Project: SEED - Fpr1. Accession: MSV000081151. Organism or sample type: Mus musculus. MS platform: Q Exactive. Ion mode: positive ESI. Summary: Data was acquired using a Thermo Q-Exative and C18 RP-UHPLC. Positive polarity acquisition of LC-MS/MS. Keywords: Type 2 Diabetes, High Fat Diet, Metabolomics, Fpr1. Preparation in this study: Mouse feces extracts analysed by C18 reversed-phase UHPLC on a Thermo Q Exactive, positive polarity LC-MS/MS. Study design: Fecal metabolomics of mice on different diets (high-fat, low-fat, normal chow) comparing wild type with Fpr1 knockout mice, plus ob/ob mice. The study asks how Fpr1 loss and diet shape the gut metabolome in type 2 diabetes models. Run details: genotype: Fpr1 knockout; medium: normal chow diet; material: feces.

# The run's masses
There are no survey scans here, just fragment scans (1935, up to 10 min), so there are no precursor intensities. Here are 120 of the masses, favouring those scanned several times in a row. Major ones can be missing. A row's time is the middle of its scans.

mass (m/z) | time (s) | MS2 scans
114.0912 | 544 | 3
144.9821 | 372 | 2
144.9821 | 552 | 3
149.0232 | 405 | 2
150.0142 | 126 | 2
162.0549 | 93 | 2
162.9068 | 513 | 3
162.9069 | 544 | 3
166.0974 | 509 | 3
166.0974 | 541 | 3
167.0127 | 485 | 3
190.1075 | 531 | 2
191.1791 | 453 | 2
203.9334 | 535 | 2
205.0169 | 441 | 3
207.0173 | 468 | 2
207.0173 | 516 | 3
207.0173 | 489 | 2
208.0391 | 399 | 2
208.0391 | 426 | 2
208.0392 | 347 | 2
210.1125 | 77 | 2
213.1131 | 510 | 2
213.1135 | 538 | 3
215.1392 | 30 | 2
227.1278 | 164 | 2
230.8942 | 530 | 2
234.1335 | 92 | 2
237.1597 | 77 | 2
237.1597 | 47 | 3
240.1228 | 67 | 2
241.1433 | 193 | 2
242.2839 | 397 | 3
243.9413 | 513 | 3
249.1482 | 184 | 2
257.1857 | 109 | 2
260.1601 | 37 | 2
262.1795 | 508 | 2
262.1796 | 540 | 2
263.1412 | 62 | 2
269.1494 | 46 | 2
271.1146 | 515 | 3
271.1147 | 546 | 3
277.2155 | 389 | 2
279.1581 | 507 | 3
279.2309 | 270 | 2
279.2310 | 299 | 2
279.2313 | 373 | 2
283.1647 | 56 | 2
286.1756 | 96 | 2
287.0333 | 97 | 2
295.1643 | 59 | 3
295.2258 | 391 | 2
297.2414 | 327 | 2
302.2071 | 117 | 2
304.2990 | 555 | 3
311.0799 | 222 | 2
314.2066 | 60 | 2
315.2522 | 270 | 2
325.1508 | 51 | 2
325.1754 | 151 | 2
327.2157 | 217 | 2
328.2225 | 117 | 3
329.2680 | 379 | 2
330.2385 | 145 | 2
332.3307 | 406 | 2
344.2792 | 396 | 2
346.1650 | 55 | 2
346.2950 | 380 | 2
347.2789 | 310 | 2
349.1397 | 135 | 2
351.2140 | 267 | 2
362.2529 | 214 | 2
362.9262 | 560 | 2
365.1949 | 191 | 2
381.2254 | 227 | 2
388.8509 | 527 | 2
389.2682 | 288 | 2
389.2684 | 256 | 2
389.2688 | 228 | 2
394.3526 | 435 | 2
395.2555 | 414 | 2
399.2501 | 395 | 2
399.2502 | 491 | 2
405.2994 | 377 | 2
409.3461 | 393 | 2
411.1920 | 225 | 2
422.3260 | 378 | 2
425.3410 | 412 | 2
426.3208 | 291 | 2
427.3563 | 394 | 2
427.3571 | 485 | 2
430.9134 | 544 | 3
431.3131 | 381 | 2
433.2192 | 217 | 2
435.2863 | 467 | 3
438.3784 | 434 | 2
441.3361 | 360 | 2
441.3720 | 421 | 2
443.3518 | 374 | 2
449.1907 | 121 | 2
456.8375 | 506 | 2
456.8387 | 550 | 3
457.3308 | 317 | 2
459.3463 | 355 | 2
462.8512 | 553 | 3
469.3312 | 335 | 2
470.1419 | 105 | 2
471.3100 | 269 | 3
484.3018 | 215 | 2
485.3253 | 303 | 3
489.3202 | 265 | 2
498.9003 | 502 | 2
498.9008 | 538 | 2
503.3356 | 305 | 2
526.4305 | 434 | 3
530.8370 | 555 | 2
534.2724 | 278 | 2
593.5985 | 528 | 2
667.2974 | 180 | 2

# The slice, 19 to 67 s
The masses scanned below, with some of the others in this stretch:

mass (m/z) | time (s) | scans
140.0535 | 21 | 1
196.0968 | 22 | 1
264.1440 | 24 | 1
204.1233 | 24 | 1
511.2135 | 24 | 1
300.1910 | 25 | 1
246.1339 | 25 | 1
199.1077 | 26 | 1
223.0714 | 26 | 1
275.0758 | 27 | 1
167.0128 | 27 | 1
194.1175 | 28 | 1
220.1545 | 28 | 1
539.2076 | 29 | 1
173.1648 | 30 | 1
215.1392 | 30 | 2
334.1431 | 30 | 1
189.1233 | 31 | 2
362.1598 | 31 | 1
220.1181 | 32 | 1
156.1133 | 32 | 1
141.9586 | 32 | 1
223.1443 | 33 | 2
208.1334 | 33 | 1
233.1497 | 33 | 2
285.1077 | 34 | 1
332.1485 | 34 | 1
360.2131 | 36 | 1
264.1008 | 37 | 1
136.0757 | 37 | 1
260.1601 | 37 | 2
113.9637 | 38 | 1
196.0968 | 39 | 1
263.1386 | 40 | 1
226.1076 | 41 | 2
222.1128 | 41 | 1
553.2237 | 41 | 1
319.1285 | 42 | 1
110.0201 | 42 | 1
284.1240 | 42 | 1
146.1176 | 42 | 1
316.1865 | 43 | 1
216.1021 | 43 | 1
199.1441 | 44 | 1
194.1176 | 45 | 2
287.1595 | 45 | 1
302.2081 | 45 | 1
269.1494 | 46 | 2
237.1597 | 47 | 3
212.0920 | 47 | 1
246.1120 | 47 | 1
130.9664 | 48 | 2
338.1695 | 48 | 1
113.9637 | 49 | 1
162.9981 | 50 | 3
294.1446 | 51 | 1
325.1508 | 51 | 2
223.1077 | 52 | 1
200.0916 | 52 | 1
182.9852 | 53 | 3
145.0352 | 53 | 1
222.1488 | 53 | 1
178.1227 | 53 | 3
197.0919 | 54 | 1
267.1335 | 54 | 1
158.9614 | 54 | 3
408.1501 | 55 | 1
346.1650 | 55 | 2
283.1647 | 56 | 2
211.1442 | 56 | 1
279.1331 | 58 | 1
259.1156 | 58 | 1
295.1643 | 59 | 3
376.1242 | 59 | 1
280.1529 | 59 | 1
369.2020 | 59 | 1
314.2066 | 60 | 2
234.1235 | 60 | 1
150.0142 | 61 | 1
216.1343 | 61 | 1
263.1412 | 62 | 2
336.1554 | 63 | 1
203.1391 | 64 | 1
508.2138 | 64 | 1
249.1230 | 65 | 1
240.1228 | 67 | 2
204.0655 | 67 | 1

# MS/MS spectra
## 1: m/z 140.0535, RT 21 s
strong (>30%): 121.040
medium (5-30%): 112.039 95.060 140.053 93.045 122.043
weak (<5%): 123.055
[M+H]+ of C6H6N2O2, probably Urocanic acid, O=C(O)C=Cc1cnc[nH]1. The selected precursor is its M+1 isotope peak.

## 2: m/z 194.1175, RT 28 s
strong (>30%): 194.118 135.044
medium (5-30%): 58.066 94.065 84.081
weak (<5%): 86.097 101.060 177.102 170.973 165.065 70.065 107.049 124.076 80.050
Assigned product ions: 135.044 C8H7O2+, 101.060 C5H9O2+, 94.065 C6H8N+, 86.097 C5H12N+, 84.081 C5H10N+, 58.066 C3H8N+. The ion is C11H16NO2+.
Candidates, with the chance of each: (4-carboxyphenyl)methyl-trimethylazanium, C[N+](C)(C)Cc1ccc(C(=O)O)cc1 as [M]+: 0.09; Butyl 4-aminobenzoate, CCCCOC(=O)c1ccc(N)cc1 as [M+H]+: 0.06; none of these: 0.85

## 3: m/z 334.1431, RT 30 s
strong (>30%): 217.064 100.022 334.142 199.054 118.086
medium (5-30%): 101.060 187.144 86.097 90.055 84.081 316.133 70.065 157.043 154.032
Losses from the precursor: H2O to 316.133. Low-mass fragments fit 118.086 C5H12NO2+, 101.060 C5H9O2+, 90.055 C3H8NO2+, 86.097 C5H12N+, 84.081 C5H10N+. Candidate ion formulas, none certain: C13H24N3O5S+ 0.39. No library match.

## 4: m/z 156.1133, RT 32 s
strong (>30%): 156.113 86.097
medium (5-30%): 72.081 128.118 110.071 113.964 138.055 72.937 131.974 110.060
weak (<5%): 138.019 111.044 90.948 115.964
Losses from the precursor: CO to 128.118, C2H6O to 110.071. Assigned product ions: 128.118 C6H14N3+, 86.097 C5H12N+, 72.081 C4H10N+. Ion C7H14N3O+, likely [M+H]+ of C7H13N3O; structure open.

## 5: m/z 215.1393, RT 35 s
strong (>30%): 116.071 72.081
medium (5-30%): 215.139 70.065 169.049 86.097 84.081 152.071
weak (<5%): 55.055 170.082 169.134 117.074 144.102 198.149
Fragments: 116.071 C5H10NO2+, 72.081 C4H10N+, 70.065 C4H8N+. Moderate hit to Valylproline, CC(C)C(N)C(=O)N1CCCC1C(=O)O; C10H18N2O3 as [M+H]+. The formula is firmer than the structure. Belongs to Organic acids and derivatives / Carboxylic acids and derivatives.

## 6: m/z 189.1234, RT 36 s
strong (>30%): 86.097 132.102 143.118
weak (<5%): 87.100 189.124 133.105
Fragments: 132.102 C6H14NO2+, 86.097 C5H12N+. Ion C8H17N2O3+, likely [M+H]+ of C8H16N2O3; structure open. Class: Carboxylic acids and derivatives.
Candidates for C8H16N2O3 [M+H]+, with the chance of each: Gly-Ile, CCC(C)C(NC(=O)CN)C(=O)O: 0.16; Gly-Leu, CC(C)CC(NC(=O)CN)C(=O)O: 0.12; none of these: 0.72

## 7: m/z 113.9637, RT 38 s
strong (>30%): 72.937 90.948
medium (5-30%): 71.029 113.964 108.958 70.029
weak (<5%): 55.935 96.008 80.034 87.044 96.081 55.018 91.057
Probably not a sample metabolite as such: iron adduct ion, FeC2H4NO+.

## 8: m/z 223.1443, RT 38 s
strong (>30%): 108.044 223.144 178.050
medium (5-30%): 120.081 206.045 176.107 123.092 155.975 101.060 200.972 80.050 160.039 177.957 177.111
Fragments: 176.107 C11H14NO+, 120.081 C8H10N+, 108.044 C6H6NO+. Ion formula probably C12H19N2O2+.

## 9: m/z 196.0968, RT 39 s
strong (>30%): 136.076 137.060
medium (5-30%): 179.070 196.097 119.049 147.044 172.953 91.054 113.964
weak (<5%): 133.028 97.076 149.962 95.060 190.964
Assigned ions: 137.060 C8H9O2+, 136.076 C8H10NO+. Level 3: C10H13NO3 | [M+H]+ | Tyrosine methyl ester or isomer | COC(=O)C(N)Cc1ccc(O)cc1. Compound class: Carboxylic acids and derivatives.

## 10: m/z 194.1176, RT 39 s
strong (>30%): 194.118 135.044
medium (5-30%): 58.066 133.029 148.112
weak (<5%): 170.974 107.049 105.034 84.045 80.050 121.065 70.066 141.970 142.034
Losses from the precursor: C3H9N to 135.044. Fragment formulas: 135.044 C8H7O2+, 58.066 C3H8N+. Ion C11H16NO2+, likely [M+H]+ of C11H15NO2; structure open.

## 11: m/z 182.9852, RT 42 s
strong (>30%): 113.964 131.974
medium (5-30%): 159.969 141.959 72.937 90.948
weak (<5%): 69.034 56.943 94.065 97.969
Reads as inorganic or metal-containing ion.

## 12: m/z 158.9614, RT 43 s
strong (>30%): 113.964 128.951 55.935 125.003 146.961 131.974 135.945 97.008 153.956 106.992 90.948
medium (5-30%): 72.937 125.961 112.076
Reads as salt cluster ion.

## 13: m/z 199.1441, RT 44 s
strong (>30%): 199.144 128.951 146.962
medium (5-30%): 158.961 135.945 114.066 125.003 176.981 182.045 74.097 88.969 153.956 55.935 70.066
Reads as inorganic or metal-containing ion.

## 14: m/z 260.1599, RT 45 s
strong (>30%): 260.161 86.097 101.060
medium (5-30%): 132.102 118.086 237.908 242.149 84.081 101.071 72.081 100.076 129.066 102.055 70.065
Fragments: 132.102 C6H14NO2+, 101.060 C5H9O2+, 86.097 C5H12N+. Ion C11H22N3O4+, likely [M+H]+ of C11H21N3O4; structure open.

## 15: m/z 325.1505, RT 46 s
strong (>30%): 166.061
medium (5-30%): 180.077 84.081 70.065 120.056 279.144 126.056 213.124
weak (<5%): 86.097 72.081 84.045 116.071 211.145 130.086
The ion is C14H21N4O5+. Another ion of the same compound would help confirm this.

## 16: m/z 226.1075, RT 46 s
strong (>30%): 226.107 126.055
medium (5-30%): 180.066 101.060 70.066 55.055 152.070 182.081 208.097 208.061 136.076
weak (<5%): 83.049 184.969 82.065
Assigned ions: 180.066 C9H10NO3+, 126.055 C6H8NO2+, 101.060 C5H9O2+, 70.066 C4H8N+. Ion C11H16NO4+, likely [M+H]+ of C11H15NO4; structure open.
Candidates for C11H15NO4 [M+H]+, with the chance of each: 5-(3-hydroxy-2-methyl-4-oxo-1-pyridinyl)pentanoic acid, Cc1c(O)c(=O)ccn1CCCCC(=O)O: 0.25; Cc1cc(O)cc(=O)n1CCCCC(=O)O (in silico): 0.04; none of these: 0.71

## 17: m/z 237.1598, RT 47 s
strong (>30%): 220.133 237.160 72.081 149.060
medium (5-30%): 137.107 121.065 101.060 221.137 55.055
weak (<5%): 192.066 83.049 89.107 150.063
Ion C13H21N2O2+, likely [M+H]+ of C13H20N2O2; structure open. Class: Benzene and substituted derivatives.
Candidates for C13H20N2O2 [M+H]+, with the chance of each: N-(4-aminobutyl)-3-(2-hydroxyphenyl)propanamide, NCCCCNC(=O)CCc1ccccc1O: 0.10; N-(4-aminobutyl)-3-(4-hydroxyphenyl)propanimidic acid, NCCCCNC(=O)CCc1ccc(O)cc1: 0.08; NCCCCNC(=O)CCc1cccc(O)c1 (in silico): 0.03; none of these: 0.79

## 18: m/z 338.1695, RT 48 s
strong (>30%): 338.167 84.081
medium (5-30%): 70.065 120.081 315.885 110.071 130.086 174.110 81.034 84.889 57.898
Low-mass fragments fit 130.086 C6H12NO2+, 120.081 C8H10N+, 110.071 C5H8N3+, 84.081 C5H10N+, 70.065 C4H8N+. No confident formula. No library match.

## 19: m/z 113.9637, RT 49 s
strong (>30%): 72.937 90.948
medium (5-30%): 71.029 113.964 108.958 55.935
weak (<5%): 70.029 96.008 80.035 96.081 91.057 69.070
Probably not a sample metabolite as such: iron adduct ion, FeC2H4NO+.

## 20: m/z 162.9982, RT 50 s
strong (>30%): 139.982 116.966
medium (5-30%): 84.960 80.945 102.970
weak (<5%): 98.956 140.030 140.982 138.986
Reads as inorganic or metal-containing ion.

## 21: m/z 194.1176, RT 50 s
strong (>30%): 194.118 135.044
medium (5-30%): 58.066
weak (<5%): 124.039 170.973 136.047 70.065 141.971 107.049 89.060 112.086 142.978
Losses from the precursor: C3H9N to 135.044. Assigned product ions: 135.044 C8H7O2+, 124.039 C6H6NO2+, 58.066 C3H8N+. [M]+ of C11H16NO2; best candidate, uncertain: (4-carboxyphenyl)methyl-trimethylazanium, C[N+](C)(C)Cc1ccc(C(=O)O)cc1.
Candidates for C11H16NO2 [M]+, with the chance of each: (4-carboxyphenyl)methyl-trimethylazanium, C[N+](C)(C)Cc1ccc(C(=O)O)cc1: 0.56; (3-carboxyphenyl)methyl-trimethylazanium, C[N+](C)(C)Cc1cccc(C(=O)O)c1: 0.06; none of these: 0.38

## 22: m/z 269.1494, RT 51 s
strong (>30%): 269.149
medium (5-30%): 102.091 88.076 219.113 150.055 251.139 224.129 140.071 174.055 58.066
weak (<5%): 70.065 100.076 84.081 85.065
Ion formula probably C13H21N2O4+. Another ion of the same compound would help confirm this.

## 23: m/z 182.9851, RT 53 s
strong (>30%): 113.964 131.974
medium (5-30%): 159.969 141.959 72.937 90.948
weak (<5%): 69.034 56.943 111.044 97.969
Reads as inorganic or metal-containing ion.

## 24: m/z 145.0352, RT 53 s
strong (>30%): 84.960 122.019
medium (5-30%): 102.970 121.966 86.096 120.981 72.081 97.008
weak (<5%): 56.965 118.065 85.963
No confident formula. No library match.

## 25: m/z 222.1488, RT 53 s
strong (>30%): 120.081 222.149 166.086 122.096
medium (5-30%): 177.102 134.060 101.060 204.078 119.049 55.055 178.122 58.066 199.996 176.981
Fragment formulas: 166.086 C9H12NO2+, 134.060 C8H8NO+, 122.096 C8H12N+, 120.081 C8H10N+. The ion is C13H20NO2+.

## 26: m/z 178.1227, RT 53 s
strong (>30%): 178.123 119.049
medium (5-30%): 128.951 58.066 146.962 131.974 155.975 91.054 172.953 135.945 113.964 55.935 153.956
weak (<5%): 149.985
Losses from the precursor: C3H9N to 119.049. Assigned ions: 119.049 C8H7O+, 91.054 C7H7+, 58.066 C3H8N+. [M]+ of C11H16NO, probably trimethyl(phenacyl)azanium, C[N+](C)(C)CC(=O)c1ccccc1.

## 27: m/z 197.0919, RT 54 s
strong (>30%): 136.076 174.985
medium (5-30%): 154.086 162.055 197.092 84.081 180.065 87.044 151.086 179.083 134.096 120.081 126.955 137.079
Assigned ions: 162.055 C9H8NO2+, 154.086 C8H12NO2+, 136.076 C8H10NO+. The ion is C9H13N2O3+.

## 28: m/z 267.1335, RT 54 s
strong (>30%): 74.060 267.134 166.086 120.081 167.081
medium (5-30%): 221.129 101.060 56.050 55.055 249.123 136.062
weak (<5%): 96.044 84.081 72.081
Diagnostic: 120.081 phenylalanine immonium. Tentative: H-Thr-Phe-OH (C13H18N2O4, [M+H]+), CC(O)C(N)C(=O)NC(Cc1ccccc1)C(=O)O, or a close isomer. Compound class: Carboxylic acids and derivatives.

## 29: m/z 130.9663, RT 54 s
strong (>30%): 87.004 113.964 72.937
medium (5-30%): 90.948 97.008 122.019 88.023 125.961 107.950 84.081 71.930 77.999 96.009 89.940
Probably not a sample metabolite as such: iron adduct ion, FeC2H5NO2+.

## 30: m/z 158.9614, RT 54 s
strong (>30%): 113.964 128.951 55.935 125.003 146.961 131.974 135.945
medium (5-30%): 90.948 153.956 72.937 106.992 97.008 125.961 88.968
Reads as salt cluster ion.

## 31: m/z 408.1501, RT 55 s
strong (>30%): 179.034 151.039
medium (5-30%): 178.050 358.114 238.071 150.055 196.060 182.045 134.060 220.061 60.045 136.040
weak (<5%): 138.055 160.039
Fragments: 358.114 C15H20NO9+, 196.060 C9H10NO4+, 179.034 C9H7O4+, 178.050 C9H8NO3+, 151.039 C8H7O3+, 150.055 C8H8NO2+. The ion is C16H26NO11+. Class: Organooxygen compounds.

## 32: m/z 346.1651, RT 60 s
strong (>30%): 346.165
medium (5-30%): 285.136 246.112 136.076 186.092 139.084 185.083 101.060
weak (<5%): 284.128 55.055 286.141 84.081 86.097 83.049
Ion formula probably C19H24NO5+. A better scan would help confirm this.

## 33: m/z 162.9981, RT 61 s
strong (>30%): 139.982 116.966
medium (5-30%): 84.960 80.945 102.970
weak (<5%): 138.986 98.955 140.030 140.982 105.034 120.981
Reads as inorganic or metal-containing ion.

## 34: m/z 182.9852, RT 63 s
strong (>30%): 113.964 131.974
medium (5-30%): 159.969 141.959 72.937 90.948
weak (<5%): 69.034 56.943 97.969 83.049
Reads as inorganic or metal-containing ion.

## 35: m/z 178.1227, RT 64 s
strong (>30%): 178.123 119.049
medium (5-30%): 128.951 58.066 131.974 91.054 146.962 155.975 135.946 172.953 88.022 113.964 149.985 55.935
Losses from the precursor: C3H9N to 119.049. Fragments: 119.049 C8H7O+, 91.054 C7H7+, 58.066 C3H8N+. The ion is C11H16NO+.

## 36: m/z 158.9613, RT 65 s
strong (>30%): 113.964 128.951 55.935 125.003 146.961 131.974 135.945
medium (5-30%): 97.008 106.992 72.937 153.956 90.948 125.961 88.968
Reads as salt cluster ion.

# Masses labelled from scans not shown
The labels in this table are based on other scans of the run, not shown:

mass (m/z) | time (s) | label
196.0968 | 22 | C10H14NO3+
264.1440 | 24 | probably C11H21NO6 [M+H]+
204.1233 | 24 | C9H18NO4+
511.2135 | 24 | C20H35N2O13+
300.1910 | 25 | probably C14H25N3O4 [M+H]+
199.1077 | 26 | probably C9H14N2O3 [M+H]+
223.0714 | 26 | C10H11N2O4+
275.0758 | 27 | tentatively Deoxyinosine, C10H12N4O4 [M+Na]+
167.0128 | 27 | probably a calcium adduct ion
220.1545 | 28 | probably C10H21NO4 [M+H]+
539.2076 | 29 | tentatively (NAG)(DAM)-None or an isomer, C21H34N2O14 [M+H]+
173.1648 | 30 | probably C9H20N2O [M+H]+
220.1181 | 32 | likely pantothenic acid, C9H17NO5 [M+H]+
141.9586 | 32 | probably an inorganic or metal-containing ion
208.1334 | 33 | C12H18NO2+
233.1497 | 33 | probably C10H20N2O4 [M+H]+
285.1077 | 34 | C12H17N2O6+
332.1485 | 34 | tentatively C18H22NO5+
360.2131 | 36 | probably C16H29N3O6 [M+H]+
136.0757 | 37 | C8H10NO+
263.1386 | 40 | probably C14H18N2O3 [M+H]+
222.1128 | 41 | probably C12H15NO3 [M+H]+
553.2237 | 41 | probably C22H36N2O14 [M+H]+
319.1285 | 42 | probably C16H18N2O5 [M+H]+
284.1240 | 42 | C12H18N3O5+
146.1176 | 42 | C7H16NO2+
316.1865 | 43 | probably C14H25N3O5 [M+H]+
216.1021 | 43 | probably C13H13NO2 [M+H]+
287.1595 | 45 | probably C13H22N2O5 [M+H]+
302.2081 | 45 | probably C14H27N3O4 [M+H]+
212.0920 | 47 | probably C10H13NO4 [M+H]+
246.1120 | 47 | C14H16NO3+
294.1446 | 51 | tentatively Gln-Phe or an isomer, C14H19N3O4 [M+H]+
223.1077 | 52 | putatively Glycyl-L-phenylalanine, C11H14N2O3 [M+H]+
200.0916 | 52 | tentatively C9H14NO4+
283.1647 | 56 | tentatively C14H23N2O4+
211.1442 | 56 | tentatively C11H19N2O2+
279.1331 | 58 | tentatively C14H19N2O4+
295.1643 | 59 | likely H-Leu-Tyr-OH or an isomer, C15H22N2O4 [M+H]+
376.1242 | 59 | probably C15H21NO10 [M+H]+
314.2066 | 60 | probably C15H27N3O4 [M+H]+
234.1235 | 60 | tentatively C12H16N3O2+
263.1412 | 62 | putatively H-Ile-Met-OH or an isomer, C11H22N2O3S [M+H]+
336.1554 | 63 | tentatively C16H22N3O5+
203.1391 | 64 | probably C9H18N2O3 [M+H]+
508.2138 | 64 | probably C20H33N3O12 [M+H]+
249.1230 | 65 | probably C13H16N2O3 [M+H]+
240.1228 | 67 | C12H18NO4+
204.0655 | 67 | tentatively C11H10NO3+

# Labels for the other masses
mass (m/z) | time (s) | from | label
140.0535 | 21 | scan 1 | perhaps an isotope peak of C6H7N2O2+
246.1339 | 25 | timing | probably [M+H-H2O]+ of the molecule that gives 264.1440 (C11H21NO6)
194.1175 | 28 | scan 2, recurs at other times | C11H16NO2+ (perhaps background, or a peak's tail)
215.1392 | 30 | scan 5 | tentatively Valylproline or an isomer, C10H18N2O3 [M+H]+
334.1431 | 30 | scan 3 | unassigned
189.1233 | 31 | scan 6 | probably C8H16N2O3 [M+H]+
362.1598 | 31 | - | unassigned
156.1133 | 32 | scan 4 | probably C7H13N3O [M+H]+
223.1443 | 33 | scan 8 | tentatively C12H19N2O2+
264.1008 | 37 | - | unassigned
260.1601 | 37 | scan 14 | probably C11H21N3O4 [M+H]+
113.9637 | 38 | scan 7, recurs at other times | probably an iron adduct ion (perhaps background, or a peak's tail)
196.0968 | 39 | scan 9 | tentatively Tyrosine methyl ester or an isomer, C10H13NO3 [M+H]+
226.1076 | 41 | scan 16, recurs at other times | probably C11H15NO4 [M+H]+ (perhaps background, or a peak's tail)
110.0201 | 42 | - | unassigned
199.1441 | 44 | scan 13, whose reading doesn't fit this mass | unassigned
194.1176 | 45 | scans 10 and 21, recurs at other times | tentatively (4-carboxyphenyl)methyl-trimethylazanium, C11H16NO2 [M]+, usually a lab contaminant (perhaps background, or a peak's tail)
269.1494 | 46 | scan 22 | tentatively C13H21N2O4+
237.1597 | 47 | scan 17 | probably C13H20N2O2 [M+H]+
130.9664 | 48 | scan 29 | probably an iron adduct ion
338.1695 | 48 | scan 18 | unassigned
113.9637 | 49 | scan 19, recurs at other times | probably an iron adduct ion (perhaps background, or a peak's tail)
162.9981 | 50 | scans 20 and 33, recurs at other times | probably an inorganic or metal-containing ion (perhaps background, or a peak's tail)
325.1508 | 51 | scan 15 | probably C14H21N4O5+
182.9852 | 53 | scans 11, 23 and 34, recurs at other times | probably an inorganic or metal-containing ion (perhaps background, or a peak's tail)
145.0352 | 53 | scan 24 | unassigned
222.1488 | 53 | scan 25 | C13H20NO2+
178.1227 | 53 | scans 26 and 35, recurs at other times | likely trimethyl(phenacyl)azanium, C11H16NO [M]+ (perhaps background, or a peak's tail)
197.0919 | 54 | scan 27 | C9H13N2O3+
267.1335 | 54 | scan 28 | tentatively H-Thr-Phe-OH or an isomer, C13H18N2O4 [M+H]+
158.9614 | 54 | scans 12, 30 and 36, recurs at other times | probably a salt cluster ion (perhaps background, or a peak's tail)
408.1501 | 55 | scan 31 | C16H26NO11+
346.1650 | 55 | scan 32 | tentatively C19H24NO5+
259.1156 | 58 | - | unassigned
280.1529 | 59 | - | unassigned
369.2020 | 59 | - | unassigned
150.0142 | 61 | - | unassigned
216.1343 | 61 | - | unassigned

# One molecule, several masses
- At 24 s, 2 masses probably come from one molecule, C11H21NO6: 264.1440 [M+H]+ and 246.1339 [M+H-H2O]+.